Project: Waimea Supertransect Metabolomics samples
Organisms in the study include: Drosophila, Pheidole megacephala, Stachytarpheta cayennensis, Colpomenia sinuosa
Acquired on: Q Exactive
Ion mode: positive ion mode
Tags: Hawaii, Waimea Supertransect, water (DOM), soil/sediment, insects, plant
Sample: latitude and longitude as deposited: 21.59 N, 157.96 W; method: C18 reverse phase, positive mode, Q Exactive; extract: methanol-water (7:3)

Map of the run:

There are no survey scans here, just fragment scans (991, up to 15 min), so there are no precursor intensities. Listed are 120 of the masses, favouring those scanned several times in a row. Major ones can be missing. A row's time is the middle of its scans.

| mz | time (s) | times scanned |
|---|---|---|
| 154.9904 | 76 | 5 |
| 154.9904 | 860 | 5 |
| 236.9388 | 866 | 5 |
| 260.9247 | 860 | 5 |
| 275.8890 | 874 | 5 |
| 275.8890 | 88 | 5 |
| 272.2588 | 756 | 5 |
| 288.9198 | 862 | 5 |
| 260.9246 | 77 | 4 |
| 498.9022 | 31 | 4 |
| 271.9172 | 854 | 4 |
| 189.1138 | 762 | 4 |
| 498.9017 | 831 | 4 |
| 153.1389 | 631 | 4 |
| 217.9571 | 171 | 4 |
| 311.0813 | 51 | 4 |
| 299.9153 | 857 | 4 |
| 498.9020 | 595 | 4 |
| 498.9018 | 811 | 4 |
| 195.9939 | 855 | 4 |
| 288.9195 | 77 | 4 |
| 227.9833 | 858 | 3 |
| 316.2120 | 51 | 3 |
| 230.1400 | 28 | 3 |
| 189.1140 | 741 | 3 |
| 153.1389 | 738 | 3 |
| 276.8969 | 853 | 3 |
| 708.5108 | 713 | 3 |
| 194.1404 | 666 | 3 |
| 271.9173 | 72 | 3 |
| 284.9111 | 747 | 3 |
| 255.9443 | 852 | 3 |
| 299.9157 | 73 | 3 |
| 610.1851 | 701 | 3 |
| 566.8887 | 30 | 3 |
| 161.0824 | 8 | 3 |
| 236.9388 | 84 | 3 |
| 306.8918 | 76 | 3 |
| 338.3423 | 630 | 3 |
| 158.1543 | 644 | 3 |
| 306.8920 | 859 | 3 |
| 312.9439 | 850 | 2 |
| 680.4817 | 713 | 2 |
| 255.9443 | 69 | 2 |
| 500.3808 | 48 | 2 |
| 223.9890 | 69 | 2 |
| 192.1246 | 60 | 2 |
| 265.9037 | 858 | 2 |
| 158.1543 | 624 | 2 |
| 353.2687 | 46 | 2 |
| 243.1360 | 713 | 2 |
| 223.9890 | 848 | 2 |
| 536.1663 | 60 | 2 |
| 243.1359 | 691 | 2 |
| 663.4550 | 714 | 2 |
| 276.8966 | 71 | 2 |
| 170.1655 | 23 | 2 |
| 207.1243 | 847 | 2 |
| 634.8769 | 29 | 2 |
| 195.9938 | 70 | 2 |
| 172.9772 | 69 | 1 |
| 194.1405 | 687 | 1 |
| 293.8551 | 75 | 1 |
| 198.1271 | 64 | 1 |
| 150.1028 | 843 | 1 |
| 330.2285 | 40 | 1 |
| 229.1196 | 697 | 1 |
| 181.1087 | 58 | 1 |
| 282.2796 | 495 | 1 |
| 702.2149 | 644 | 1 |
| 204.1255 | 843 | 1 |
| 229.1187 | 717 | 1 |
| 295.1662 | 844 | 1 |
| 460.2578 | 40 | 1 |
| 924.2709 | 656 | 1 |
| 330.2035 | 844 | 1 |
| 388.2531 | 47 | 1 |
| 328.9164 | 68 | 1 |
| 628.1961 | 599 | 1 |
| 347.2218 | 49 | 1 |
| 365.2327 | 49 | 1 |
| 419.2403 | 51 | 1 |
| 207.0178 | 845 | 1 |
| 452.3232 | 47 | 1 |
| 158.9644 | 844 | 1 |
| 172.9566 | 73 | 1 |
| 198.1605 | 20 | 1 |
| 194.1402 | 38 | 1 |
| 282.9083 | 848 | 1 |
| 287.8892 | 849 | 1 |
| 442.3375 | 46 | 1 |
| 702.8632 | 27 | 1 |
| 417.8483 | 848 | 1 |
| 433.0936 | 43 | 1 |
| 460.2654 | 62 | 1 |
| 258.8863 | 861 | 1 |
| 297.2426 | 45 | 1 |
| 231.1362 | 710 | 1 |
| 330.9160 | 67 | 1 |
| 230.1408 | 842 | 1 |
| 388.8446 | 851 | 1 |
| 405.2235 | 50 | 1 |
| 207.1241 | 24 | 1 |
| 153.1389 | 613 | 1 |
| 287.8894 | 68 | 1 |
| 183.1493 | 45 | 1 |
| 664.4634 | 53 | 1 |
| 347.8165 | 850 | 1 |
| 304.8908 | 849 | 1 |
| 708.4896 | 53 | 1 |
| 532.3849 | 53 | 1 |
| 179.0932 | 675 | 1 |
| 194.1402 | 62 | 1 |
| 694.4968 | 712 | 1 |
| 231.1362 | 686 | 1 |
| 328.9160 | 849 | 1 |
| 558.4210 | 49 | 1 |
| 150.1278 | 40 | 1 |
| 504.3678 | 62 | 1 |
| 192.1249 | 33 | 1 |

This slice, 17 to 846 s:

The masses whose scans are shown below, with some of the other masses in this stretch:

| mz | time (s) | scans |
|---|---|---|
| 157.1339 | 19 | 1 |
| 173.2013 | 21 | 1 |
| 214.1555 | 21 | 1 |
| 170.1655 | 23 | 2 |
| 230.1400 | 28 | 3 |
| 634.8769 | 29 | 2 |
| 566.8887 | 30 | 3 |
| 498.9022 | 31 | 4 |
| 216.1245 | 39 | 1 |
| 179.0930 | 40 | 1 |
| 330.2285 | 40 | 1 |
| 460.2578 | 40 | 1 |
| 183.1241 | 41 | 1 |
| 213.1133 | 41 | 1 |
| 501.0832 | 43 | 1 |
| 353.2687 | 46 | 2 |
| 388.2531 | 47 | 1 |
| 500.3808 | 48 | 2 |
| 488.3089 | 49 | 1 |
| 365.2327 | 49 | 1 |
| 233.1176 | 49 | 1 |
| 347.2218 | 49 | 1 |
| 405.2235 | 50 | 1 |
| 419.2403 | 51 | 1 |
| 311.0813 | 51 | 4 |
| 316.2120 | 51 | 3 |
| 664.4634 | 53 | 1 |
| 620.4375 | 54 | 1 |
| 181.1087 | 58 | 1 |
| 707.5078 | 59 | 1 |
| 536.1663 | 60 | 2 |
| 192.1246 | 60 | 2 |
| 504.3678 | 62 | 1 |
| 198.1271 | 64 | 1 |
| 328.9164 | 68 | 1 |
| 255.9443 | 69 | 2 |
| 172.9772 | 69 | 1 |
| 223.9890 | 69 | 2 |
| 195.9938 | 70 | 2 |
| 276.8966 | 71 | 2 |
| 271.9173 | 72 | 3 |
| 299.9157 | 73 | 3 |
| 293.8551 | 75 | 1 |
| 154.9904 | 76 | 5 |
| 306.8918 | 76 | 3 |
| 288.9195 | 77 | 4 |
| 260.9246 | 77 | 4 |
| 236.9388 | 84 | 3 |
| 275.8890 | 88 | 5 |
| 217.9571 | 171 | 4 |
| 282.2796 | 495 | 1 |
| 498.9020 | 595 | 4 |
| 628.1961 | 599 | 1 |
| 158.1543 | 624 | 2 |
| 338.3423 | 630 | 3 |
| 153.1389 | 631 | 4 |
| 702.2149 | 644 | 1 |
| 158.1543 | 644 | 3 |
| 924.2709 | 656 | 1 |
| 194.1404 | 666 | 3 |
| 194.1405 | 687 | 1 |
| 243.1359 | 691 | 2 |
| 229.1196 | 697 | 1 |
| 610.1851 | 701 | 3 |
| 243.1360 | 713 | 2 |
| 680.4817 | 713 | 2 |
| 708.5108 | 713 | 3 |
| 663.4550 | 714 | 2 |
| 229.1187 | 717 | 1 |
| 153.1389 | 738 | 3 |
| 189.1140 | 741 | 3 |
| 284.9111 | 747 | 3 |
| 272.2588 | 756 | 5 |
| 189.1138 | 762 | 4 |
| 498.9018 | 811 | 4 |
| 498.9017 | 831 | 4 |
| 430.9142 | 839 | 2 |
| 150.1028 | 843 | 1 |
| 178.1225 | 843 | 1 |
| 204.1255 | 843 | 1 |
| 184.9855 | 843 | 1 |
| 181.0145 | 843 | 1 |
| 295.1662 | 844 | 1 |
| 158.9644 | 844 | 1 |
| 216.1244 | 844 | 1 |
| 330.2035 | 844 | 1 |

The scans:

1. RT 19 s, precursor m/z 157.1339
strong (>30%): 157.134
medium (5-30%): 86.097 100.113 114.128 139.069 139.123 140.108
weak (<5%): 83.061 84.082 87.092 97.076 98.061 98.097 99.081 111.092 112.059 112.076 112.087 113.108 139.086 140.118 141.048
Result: Ion C8H17N2O+, likely [M+H]+ of C8H16N2O; structure open.
Annotated peaks:
m/z 157.134 C8H17N2O+ precursor
m/z 140.108 C8H14NO+
m/z 139.123 C8H15N2+
m/z 114.128 C7H16N+
m/z 113.108 C6H13N2+
m/z 112.076 C6H10NO+
m/z 111.092 C6H11N2+
m/z 100.113 C6H14N+
m/z 98.097 C6H12N+
m/z 97.076 C5H9N2+
m/z 86.097 C5H12N+
m/z 84.082 C5H10N+
m/z 83.061 C4H7N2+

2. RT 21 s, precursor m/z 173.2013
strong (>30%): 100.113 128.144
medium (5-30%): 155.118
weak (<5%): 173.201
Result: Ion C10H25N2+, likely [M+H]+ of C10H24N2; structure open. Likely class: Organonitrogen compounds.
Annotated peaks:
m/z 173.201 C10H25N2+ precursor
m/z 128.144 C8H18N+
m/z 100.113 C6H14N+
Ranked candidates for C10H24N2 [M+H]+:
13% 1-N,1-N,3-N-triethylbutane-1,3-diamine, CCNC(C)CCN(CC)CC
87% none of these

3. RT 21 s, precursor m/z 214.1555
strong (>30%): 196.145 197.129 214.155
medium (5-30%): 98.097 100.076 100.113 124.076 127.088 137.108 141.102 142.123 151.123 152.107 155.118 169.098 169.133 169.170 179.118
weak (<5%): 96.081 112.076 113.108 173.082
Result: Composition C10H20N3O2+; not identified further.
Annotated peaks:
m/z 214.155 C10H20N3O2+ precursor
m/z 197.129 C10H17N2O2+
m/z 196.145 C10H18N3O+
m/z 179.118 C10H15N2O+
m/z 169.098 C8H13N2O2+
m/z 155.118 C8H15N2O+
m/z 152.107 C9H14NO+
m/z 151.123 C9H15N2+
m/z 142.123 C8H16NO+
m/z 141.102 C7H13N2O+
m/z 137.108 C8H13N2+
m/z 127.088 C6H11N2O+
m/z 124.076 C7H10NO+
m/z 113.108 C6H13N2+
m/z 112.076 C6H10NO+
m/z 100.113 C6H14N+
m/z 100.076 C5H10NO+
m/z 98.097 C6H12N+
m/z 96.081 C6H10N+

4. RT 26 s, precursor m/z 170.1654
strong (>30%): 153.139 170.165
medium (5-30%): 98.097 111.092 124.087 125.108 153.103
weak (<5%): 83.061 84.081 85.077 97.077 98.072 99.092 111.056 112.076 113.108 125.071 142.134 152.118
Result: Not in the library, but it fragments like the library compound (CC=CC(=O)NCCCCCN) offset by -0.9840 = +HN -O. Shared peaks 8, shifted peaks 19. Ion C9H20N3+, neutral C9H19N3. Reads as O replaced by NH (such as acid to amide). The formula is firmer than the structure.
Annotated peaks:
m/z 170.165 C9H20N3+ precursor
m/z 153.139 C9H17N2+
m/z 142.134 C7H16N3+
m/z 125.108 C7H13N2+
m/z 113.108 C6H13N2+
m/z 111.092 C6H11N2+
m/z 99.092 C5H11N2+
m/z 98.097 C6H12N+
m/z 98.072 C4H8N3+
m/z 97.077 C5H9N2+
m/z 85.077 C4H9N2+
m/z 84.081 C5H10N+
m/z 83.061 C4H7N2+

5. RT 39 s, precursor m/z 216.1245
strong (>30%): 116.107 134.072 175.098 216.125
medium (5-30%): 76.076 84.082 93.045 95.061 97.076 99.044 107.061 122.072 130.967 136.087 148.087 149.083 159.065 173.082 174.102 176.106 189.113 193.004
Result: Composition C11H14N5+; not identified further. This scan alone may not settle the call.
Annotated peaks:
m/z 216.125 C11H14N5+ precursor
m/z 176.106 C9H12N4+•
m/z 175.098 C9H11N4+
m/z 149.083 C7H9N4+
m/z 148.087 C8H10N3+
m/z 136.087 C7H10N3+
m/z 134.072 C7H8N3+
m/z 122.072 C6H8N3+
m/z 107.061 C6H7N2+
m/z 97.076 C5H9N2+
m/z 95.061 C5H7N2+
m/z 93.045 C5H5N2+
m/z 84.082 C5H10N+

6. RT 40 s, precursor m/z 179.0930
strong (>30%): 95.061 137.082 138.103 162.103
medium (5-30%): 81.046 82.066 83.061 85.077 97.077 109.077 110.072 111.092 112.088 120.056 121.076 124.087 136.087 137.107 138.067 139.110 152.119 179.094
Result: Ion C8H11N4O+, likely [M+H]+ of C8H10N4O; structure open.
Annotated peaks:
m/z 179.094 C8H11N4O+ precursor
m/z 138.067 C6H8N3O+
m/z 137.082 C6H9N4+
m/z 136.087 C7H10N3+
m/z 124.087 C6H10N3+
m/z 121.076 C7H9N2+
m/z 120.056 C6H6N3+
m/z 112.088 C5H10N3+
m/z 111.092 C6H11N2+
m/z 110.072 C5H8N3+
m/z 109.077 C6H9N2+
m/z 97.077 C5H9N2+
m/z 95.061 C5H7N2+
m/z 85.077 C4H9N2+
m/z 83.061 C4H7N2+
m/z 82.066 C5H8N+
m/z 81.046 C4H5N2+

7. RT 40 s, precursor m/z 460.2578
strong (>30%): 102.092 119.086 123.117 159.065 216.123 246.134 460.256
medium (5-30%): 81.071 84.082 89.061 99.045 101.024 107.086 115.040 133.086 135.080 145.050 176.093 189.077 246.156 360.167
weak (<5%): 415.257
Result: By mass alone: 145.050 C6H9O4+, 133.086 C6H13O3+, 123.117 C9H15+, 119.086 C9H11+, 115.040 C5H7O3+, 107.086 C8H11+, 102.092 C5H12NO+, 101.024 C4H5O3+, 99.045 C5H7O2+, 89.061 C4H9O2+, 81.071 C6H9+. Often a marker: 133.086 (polyethylene glycol unit), 89.061 (polyethylene glycol unit); isomers are possible.

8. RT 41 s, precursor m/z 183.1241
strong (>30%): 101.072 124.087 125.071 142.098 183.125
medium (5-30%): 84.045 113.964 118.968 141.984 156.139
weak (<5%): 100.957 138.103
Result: Best ion formula, uncertain: C8H15N4O+. This ion alone may not settle the call.
Annotated peaks:
m/z 183.125 C8H15N4O+ precursor
m/z 142.098 C6H12N3O+
m/z 125.071 C6H9N2O+
m/z 124.087 C6H10N3+
m/z 101.072 C4H9N2O+
m/z 84.045 C4H6NO+

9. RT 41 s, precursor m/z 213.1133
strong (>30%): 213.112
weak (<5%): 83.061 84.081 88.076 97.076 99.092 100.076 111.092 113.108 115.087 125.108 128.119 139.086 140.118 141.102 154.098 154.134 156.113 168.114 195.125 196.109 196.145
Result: By mass alone: 111.092 C6H11N2+, 97.076 C5H9N2+, 88.076 C4H10NO+, 84.081 C5H10N+, 83.061 C4H7N2+. Often a marker: 84.081 (lysine or pipecolate immonium); isomers are possible.

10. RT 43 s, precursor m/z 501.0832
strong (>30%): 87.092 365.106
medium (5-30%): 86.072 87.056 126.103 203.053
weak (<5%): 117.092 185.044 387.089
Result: Ranked ion formulas (unconfirmed): C19H15FN8O6P+ 0.90. Top candidate: [M+H]+ of C19H14FN8O6P. Under C19H15FN8O6P+: peaks explained: 87.056 C3H7N2O+, 86.072 C3H8N3+.

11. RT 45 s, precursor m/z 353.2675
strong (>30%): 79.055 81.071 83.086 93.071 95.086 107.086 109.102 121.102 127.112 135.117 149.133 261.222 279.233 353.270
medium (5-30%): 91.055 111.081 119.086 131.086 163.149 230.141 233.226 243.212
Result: By mass alone: 163.149 C12H19+, 149.133 C11H17+, 131.086 C10H11+, 127.112 C8H15O+, 121.102 C9H13+, 119.086 C9H11+, 111.081 C7H11O+, 109.102 C8H13+, 107.086 C8H11+, 95.086 C7H11+, 93.071 C7H9+, 91.055 C7H7+, 83.086 C6H11+, 81.071 C6H9+, 79.055 C6H7+. Often a marker: 91.055 (benzyl or tropylium); isomers are possible.

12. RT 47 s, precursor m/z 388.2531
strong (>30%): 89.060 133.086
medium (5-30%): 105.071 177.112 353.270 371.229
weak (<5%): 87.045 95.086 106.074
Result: [M+NH4]+ of C16H34O9, probably Octaethylene glycol, OCCOCCOCCOCCOCCOCCOCCOCCO. Likely class: Organooxygen compounds.
Annotated peaks:
m/z 371.229 C16H35O9+
m/z 177.112 C8H17O4+ (piece *CCOCCOCCOCCO)
m/z 133.086 C6H13O3+ (piece *CCOCCOCCO)
m/z 105.071 C8H9+
m/z 89.060 C4H9O2+ (piece *CCOCCO)
Ranked candidates for C16H34O9 [M+NH4]+:
89% Octaethylene glycol, OCCOCCOCCOCCOCCOCCOCCOCCO
11% none of these

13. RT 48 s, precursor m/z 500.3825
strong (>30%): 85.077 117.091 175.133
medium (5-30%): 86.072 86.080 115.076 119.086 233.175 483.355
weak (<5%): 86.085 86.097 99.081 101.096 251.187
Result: Ranked ion formulas (unconfirmed): C25H50N5O5+ 0.44. By mass alone: 119.086 C9H11+, 117.091 C6H13O2+, 115.076 C6H11O2+, 86.072 C3H8N3+, 85.077 C4H9N2+.

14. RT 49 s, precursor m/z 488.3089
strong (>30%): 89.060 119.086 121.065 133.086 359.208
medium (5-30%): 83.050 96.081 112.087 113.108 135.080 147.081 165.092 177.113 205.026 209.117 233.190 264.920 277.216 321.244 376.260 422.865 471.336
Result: Ranked ion formulas (unconfirmed): C22H42N5O7+ 0.10. By mass alone: 165.092 C10H13O2+, 133.086 C6H13O3+, 121.065 C8H9O+, 119.086 C9H11+, 113.108 C6H13N2+, 112.087 C5H10N3+, 96.081 C6H10N+, 89.060 C4H9O2+. Often a marker: 133.086 (polyethylene glycol unit), 89.060 (polyethylene glycol unit); isomers are possible.

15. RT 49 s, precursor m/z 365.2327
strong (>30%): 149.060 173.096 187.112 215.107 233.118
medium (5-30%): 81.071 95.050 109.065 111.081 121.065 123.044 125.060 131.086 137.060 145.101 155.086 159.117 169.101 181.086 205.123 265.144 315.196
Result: Composition C21H33O5+; not identified further.
Annotated peaks:
m/z 265.144 C15H21O4+
m/z 233.118 C14H17O3+
m/z 205.123 C13H17O2+
m/z 187.112 C13H15O+
m/z 181.086 C10H13O3+
m/z 173.096 C12H13O+
m/z 169.101 C13H13+
m/z 159.117 C12H15+
m/z 155.086 C12H11+
m/z 149.060 C9H9O2+
m/z 145.101 C11H13+
m/z 137.060 C8H9O2+
m/z 131.086 C10H11+
m/z 125.060 C7H9O2+
m/z 123.044 C7H7O2+
m/z 121.065 C8H9O+
m/z 111.081 C7H11O+
m/z 109.065 C7H9O+
m/z 95.050 C6H7O+
m/z 81.071 C6H9+

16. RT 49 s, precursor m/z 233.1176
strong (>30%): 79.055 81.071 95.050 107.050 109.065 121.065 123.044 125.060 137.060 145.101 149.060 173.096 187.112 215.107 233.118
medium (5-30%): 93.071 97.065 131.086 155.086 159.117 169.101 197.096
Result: Composition C14H17O3+; not identified further.
Annotated peaks:
m/z 233.118 C14H17O3+ precursor
m/z 215.107 C14H15O2+
m/z 197.096 C14H13O+
m/z 187.112 C13H15O+
m/z 173.096 C12H13O+
m/z 169.101 C13H13+
m/z 159.117 C12H15+
m/z 155.086 C12H11+
m/z 149.060 C9H9O2+
m/z 145.101 C11H13+
m/z 137.060 C8H9O2+
m/z 131.086 C10H11+
m/z 125.060 C7H9O2+
m/z 123.044 C7H7O2+
m/z 121.065 C8H9O+
m/z 109.065 C7H9O+
m/z 107.050 C7H7O+
m/z 97.065 C6H9O+
m/z 95.050 C6H7O+
m/z 93.071 C7H9+
m/z 81.071 C6H9+
m/z 79.055 C6H7+

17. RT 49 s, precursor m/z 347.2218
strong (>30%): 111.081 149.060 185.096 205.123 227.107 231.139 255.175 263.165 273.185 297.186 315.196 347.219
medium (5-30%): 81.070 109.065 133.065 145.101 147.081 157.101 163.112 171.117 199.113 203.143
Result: Best ion formula, uncertain: C21H31O4+.
Annotated peaks:
m/z 347.219 C21H31O4+ precursor
m/z 315.196 C20H27O3+
m/z 297.186 C20H25O2+
m/z 273.185 C18H25O2+
m/z 263.165 C16H23O3+
m/z 255.175 C18H23O+
m/z 231.139 C15H19O2+
m/z 205.123 C13H17O2+
m/z 203.143 C14H19O+
m/z 199.113 C14H15O+
m/z 185.096 C13H13O+
m/z 171.117 C13H15+
m/z 163.112 C11H15O+
m/z 157.101 C12H13+
m/z 149.060 C9H9O2+
m/z 147.081 C10H11O+
m/z 145.101 C11H13+
m/z 133.065 C9H9O+
m/z 111.081 C7H11O+
m/z 109.065 C7H9O+
m/z 81.070 C6H9+

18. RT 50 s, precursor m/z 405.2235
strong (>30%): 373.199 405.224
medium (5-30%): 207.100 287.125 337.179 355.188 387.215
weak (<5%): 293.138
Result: Formula only (level 4): C18H32N2O8, [M+H]+.
Annotated peaks:
m/z 405.224 C18H33N2O8+ precursor
m/z 387.215 C18H31N2O7+
m/z 373.199 C17H29N2O7+
m/z 355.188 C17H27N2O6+
m/z 287.125 C12H19N2O6+

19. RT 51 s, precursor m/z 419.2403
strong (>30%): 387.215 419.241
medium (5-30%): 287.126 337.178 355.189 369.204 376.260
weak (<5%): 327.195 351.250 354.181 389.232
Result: Ranked ion formulas (unconfirmed): C20H39N2O3S2+ 0.24. Mass differences fit CH4O to 387.215.

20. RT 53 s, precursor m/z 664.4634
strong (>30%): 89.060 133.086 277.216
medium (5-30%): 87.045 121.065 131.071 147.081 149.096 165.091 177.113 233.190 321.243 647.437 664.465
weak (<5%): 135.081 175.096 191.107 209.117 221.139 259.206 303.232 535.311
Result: Ion C34H66NO11+, likely [M+NH4]+ of C34H62O11; structure open.
Annotated peaks:
m/z 664.465 C34H66NO11+ precursor
m/z 277.216 C18H29O2+
m/z 233.190 C16H25O+
m/z 221.139 C10H21O5+
m/z 209.117 C12H17O3+
m/z 191.107 C12H15O2+
m/z 177.113 C8H17O4+
m/z 175.096 C8H15O4+
m/z 165.091 C10H13O2+
m/z 149.096 C10H13O+
m/z 147.081 C10H11O+
m/z 133.086 C6H13O3+
m/z 131.071 C6H11O3+
m/z 121.065 C8H9O+
m/z 89.060 C4H9O2+
m/z 87.045 C4H7O2+
Ranked candidates for C34H62O11 [M+NH4]+:
48% Oxtoxynol-10, CC(C)(C)CC(C)(C)c1ccc(OCCOCCOCCOCCOCCOCCOCCOCCOCCOCCO)cc1
10% CCCCCCCCc1ccc(OCCOCCOCCOCCOCCOCCOCCOCCOCCOCCO)cc1
42% none of these

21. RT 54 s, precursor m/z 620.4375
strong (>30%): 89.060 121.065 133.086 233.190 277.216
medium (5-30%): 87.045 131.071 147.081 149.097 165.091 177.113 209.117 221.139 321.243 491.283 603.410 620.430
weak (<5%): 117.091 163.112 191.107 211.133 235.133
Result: Ion C32H62NO10+, likely [M+NH4]+ of C32H58O10; structure open.
Annotated peaks:
m/z 321.243 C20H33O3+
m/z 233.190 C16H25O+
m/z 221.139 C10H21O5+
m/z 211.133 C12H19O3+
m/z 209.117 C12H17O3+
m/z 191.107 C12H15O2+
m/z 177.113 C8H17O4+
m/z 165.091 C10H13O2+
m/z 149.097 C10H13O+
m/z 147.081 C10H11O+
m/z 133.086 C6H13O3+
m/z 131.071 C6H11O3+
m/z 121.065 C8H9O+
m/z 89.060 C4H9O2+
m/z 87.045 C4H7O2+
Ranked candidates for C32H58O10 [M+NH4]+:
48% Igepal CA, CC(C)(C)CC(C)(C)c1ccc(OCCOCCOCCOCCOCCOCCOCCOCCOCCO)cc1
10% CCCCCCCCc1ccc(OCCOCCOCCOCCOCCOCCOCCOCCOCCO)cc1
42% none of these

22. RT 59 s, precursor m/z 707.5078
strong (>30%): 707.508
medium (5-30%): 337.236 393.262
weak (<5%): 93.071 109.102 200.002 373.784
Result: Ion C39H72NaO9+, likely [M+Na]+ of C39H72O9; structure open.
Annotated peaks:
m/z 707.508 C39H72NaO9+ precursor
m/z 337.236 C18H34NaO4+
m/z 109.102 C8H13+
m/z 93.071 C7H9+

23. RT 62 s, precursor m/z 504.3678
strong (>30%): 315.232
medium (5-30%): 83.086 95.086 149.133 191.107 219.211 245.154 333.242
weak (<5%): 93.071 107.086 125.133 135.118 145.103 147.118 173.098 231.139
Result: Ion C30H50NO5+, likely [M+NH4]+ of C30H46O5; structure open.
Annotated peaks:
m/z 315.232 C21H31O2+
m/z 245.154 C16H21O2+
m/z 219.211 C16H27+
m/z 191.107 C12H15O2+
m/z 149.133 C11H17+
m/z 125.133 C9H17+
m/z 107.086 C8H11+
m/z 95.086 C7H11+
m/z 83.086 C6H11+

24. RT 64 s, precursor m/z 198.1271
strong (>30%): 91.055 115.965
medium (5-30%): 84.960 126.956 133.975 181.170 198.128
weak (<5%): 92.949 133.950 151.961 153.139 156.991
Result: Composition C14H16N+; not identified further. Much of the strong signal is not assigned to this ion.

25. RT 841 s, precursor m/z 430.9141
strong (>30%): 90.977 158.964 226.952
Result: Likely salt cluster ion.

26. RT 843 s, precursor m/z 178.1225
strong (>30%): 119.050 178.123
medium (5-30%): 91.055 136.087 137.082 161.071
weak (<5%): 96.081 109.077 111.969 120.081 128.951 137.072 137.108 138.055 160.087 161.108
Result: Composition C11H16NO+; not identified further. This scan alone may not settle the call.
Annotated peaks:
m/z 178.123 C11H16NO+ precursor
m/z 120.081 C8H10N+
m/z 119.050 C8H7O+
m/z 96.081 C6H10N+
m/z 91.055 C7H7+

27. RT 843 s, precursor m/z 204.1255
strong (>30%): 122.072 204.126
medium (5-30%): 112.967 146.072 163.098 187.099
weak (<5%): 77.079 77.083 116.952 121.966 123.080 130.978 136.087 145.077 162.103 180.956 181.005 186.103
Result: Best ion formula, uncertain: C10H14N5+.
Annotated peaks:
m/z 204.126 C10H14N5+ precursor
m/z 187.099 C10H11N4+
m/z 163.098 C8H11N4+
m/z 162.103 C9H12N3+
m/z 146.072 C8H8N3+
m/z 122.072 C6H8N3+

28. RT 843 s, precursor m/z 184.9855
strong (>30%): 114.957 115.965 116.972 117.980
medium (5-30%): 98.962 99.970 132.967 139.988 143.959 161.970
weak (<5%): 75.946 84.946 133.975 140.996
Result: Likely inorganic or metal-containing ion.

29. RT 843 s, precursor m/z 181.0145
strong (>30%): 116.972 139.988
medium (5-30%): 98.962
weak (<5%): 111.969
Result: Likely inorganic or metal-containing ion.

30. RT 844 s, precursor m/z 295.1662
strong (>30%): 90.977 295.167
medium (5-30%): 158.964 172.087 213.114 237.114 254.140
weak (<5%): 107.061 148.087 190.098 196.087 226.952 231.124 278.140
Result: Composition C16H19N6+; not identified further.
Annotated peaks:
m/z 295.167 C16H19N6+ precursor
m/z 254.140 C14H16N5+
m/z 237.114 C14H13N4+
m/z 213.114 C12H13N4+
m/z 196.087 C12H10N3+
m/z 172.087 C10H10N3+
m/z 148.087 C8H10N3+
m/z 107.061 C6H7N2+

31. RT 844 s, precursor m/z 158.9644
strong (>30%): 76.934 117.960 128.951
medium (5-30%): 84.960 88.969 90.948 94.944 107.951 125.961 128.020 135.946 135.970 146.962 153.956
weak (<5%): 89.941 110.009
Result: Likely salt cluster ion.

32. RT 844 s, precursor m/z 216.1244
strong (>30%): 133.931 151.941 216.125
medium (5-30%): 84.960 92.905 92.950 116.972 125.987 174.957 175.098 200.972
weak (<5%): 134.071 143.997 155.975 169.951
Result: Composition C11H14N5+; not identified further. This scan alone may not settle the call. Much of the strong signal is not assigned to this ion.

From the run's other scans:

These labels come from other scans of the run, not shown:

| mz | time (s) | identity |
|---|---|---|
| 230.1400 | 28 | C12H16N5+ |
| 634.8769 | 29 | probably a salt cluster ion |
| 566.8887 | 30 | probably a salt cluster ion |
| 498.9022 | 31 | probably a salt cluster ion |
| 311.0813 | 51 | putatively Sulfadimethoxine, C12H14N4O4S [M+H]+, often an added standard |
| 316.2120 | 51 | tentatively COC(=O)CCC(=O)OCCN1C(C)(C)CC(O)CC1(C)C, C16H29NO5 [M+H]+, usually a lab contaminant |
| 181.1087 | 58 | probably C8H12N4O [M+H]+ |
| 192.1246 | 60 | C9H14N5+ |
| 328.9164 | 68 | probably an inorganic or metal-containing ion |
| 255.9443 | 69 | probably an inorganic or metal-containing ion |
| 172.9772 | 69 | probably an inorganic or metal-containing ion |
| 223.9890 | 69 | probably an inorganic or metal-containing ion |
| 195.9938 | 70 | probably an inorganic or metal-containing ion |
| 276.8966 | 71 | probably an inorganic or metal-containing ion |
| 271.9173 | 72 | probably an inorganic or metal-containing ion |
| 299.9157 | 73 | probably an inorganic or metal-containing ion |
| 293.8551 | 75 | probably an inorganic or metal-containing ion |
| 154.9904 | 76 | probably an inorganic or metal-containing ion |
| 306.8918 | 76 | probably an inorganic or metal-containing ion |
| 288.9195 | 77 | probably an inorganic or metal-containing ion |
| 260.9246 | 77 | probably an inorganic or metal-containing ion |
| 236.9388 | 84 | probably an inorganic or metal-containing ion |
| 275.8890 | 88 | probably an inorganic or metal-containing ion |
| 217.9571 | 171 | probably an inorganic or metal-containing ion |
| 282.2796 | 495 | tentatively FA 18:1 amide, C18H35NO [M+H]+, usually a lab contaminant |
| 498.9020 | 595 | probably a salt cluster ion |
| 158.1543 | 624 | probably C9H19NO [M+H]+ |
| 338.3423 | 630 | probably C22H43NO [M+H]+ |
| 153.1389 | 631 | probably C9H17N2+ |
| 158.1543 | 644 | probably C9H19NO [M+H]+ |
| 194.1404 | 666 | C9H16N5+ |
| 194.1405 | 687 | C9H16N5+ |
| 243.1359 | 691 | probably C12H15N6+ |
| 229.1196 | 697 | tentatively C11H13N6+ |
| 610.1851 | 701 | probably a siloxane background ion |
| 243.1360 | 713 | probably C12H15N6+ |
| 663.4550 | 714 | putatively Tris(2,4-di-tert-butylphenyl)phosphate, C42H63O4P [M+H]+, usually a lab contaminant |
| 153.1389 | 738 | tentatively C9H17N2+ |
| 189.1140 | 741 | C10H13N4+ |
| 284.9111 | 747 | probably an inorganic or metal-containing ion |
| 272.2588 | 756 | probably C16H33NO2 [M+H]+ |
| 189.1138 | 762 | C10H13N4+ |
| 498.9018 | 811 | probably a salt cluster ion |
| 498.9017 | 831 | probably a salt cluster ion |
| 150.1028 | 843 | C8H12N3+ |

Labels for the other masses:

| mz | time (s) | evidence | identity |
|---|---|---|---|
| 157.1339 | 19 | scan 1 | probably C8H16N2O [M+H]+ |
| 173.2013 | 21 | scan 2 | probably C10H24N2 [M+H]+ |
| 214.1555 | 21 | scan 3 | C10H20N3O2+ |
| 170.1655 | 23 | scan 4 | C9H20N3+ |
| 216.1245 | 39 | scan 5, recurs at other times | probably C11H14N5+ (perhaps background, or a peak's tail) |
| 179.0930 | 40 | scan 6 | probably C8H10N4O [M+H]+ |
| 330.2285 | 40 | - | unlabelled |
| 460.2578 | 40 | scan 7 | unlabelled |
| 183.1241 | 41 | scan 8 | tentatively C8H15N4O+ |
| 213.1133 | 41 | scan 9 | unlabelled |
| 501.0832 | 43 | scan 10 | unlabelled |
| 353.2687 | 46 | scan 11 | unlabelled |
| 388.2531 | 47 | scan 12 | likely Octaethylene glycol, C16H34O9 [M+NH4]+, usually a lab contaminant |
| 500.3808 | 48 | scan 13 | unlabelled |
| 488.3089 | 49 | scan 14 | unlabelled |
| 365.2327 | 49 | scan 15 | C21H33O5+ |
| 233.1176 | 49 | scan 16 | C14H17O3+ |
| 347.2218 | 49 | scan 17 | tentatively C21H31O4+ |
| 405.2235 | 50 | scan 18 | probably C18H32N2O8 [M+H]+ |
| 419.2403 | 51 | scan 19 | unlabelled |
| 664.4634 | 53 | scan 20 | probably C34H62O11 [M+NH4]+, in a PEG-type series, so probably a contaminant |
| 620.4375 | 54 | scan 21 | probably C32H58O10 [M+NH4]+, in a PEG-type series, so probably a contaminant |
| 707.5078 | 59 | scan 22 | probably C39H72O9 [M+Na]+ |
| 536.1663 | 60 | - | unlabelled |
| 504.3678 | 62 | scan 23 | probably C30H46O5 [M+NH4]+ |
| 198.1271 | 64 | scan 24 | probably C14H16N+ (the spectrum may be mixed) |
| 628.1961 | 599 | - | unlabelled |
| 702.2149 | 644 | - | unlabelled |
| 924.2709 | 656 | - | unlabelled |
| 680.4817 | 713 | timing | probably [M+NH4]+ of the molecule that gives 663.4550 (putatively Tris(2,4-di-tert-butylphenyl)phosphate), usually a lab contaminant |
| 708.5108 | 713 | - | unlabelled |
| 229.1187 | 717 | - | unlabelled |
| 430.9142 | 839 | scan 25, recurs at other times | probably a salt cluster ion (perhaps background, or a peak's tail) |
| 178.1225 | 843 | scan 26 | probably C11H16NO+ |
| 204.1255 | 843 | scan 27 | tentatively C10H14N5+ |
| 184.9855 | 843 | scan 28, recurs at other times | probably an inorganic or metal-containing ion (perhaps background, or a peak's tail) |
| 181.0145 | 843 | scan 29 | probably an inorganic or metal-containing ion |
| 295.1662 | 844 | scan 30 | C16H19N6+ |
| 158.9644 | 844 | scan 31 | probably a salt cluster ion |
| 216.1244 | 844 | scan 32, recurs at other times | probably C11H14N5+ (the spectrum may be mixed) (perhaps background, or a peak's tail) |
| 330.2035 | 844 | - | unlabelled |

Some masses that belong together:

- At 714 s, 2 masses probably come from one molecule, putatively Tris(2,4-di-tert-butylphenyl)phosphate (C42H63O4P), usually a lab contaminant: 663.4550 [M+H]+ and 680.4817 [M+NH4]+.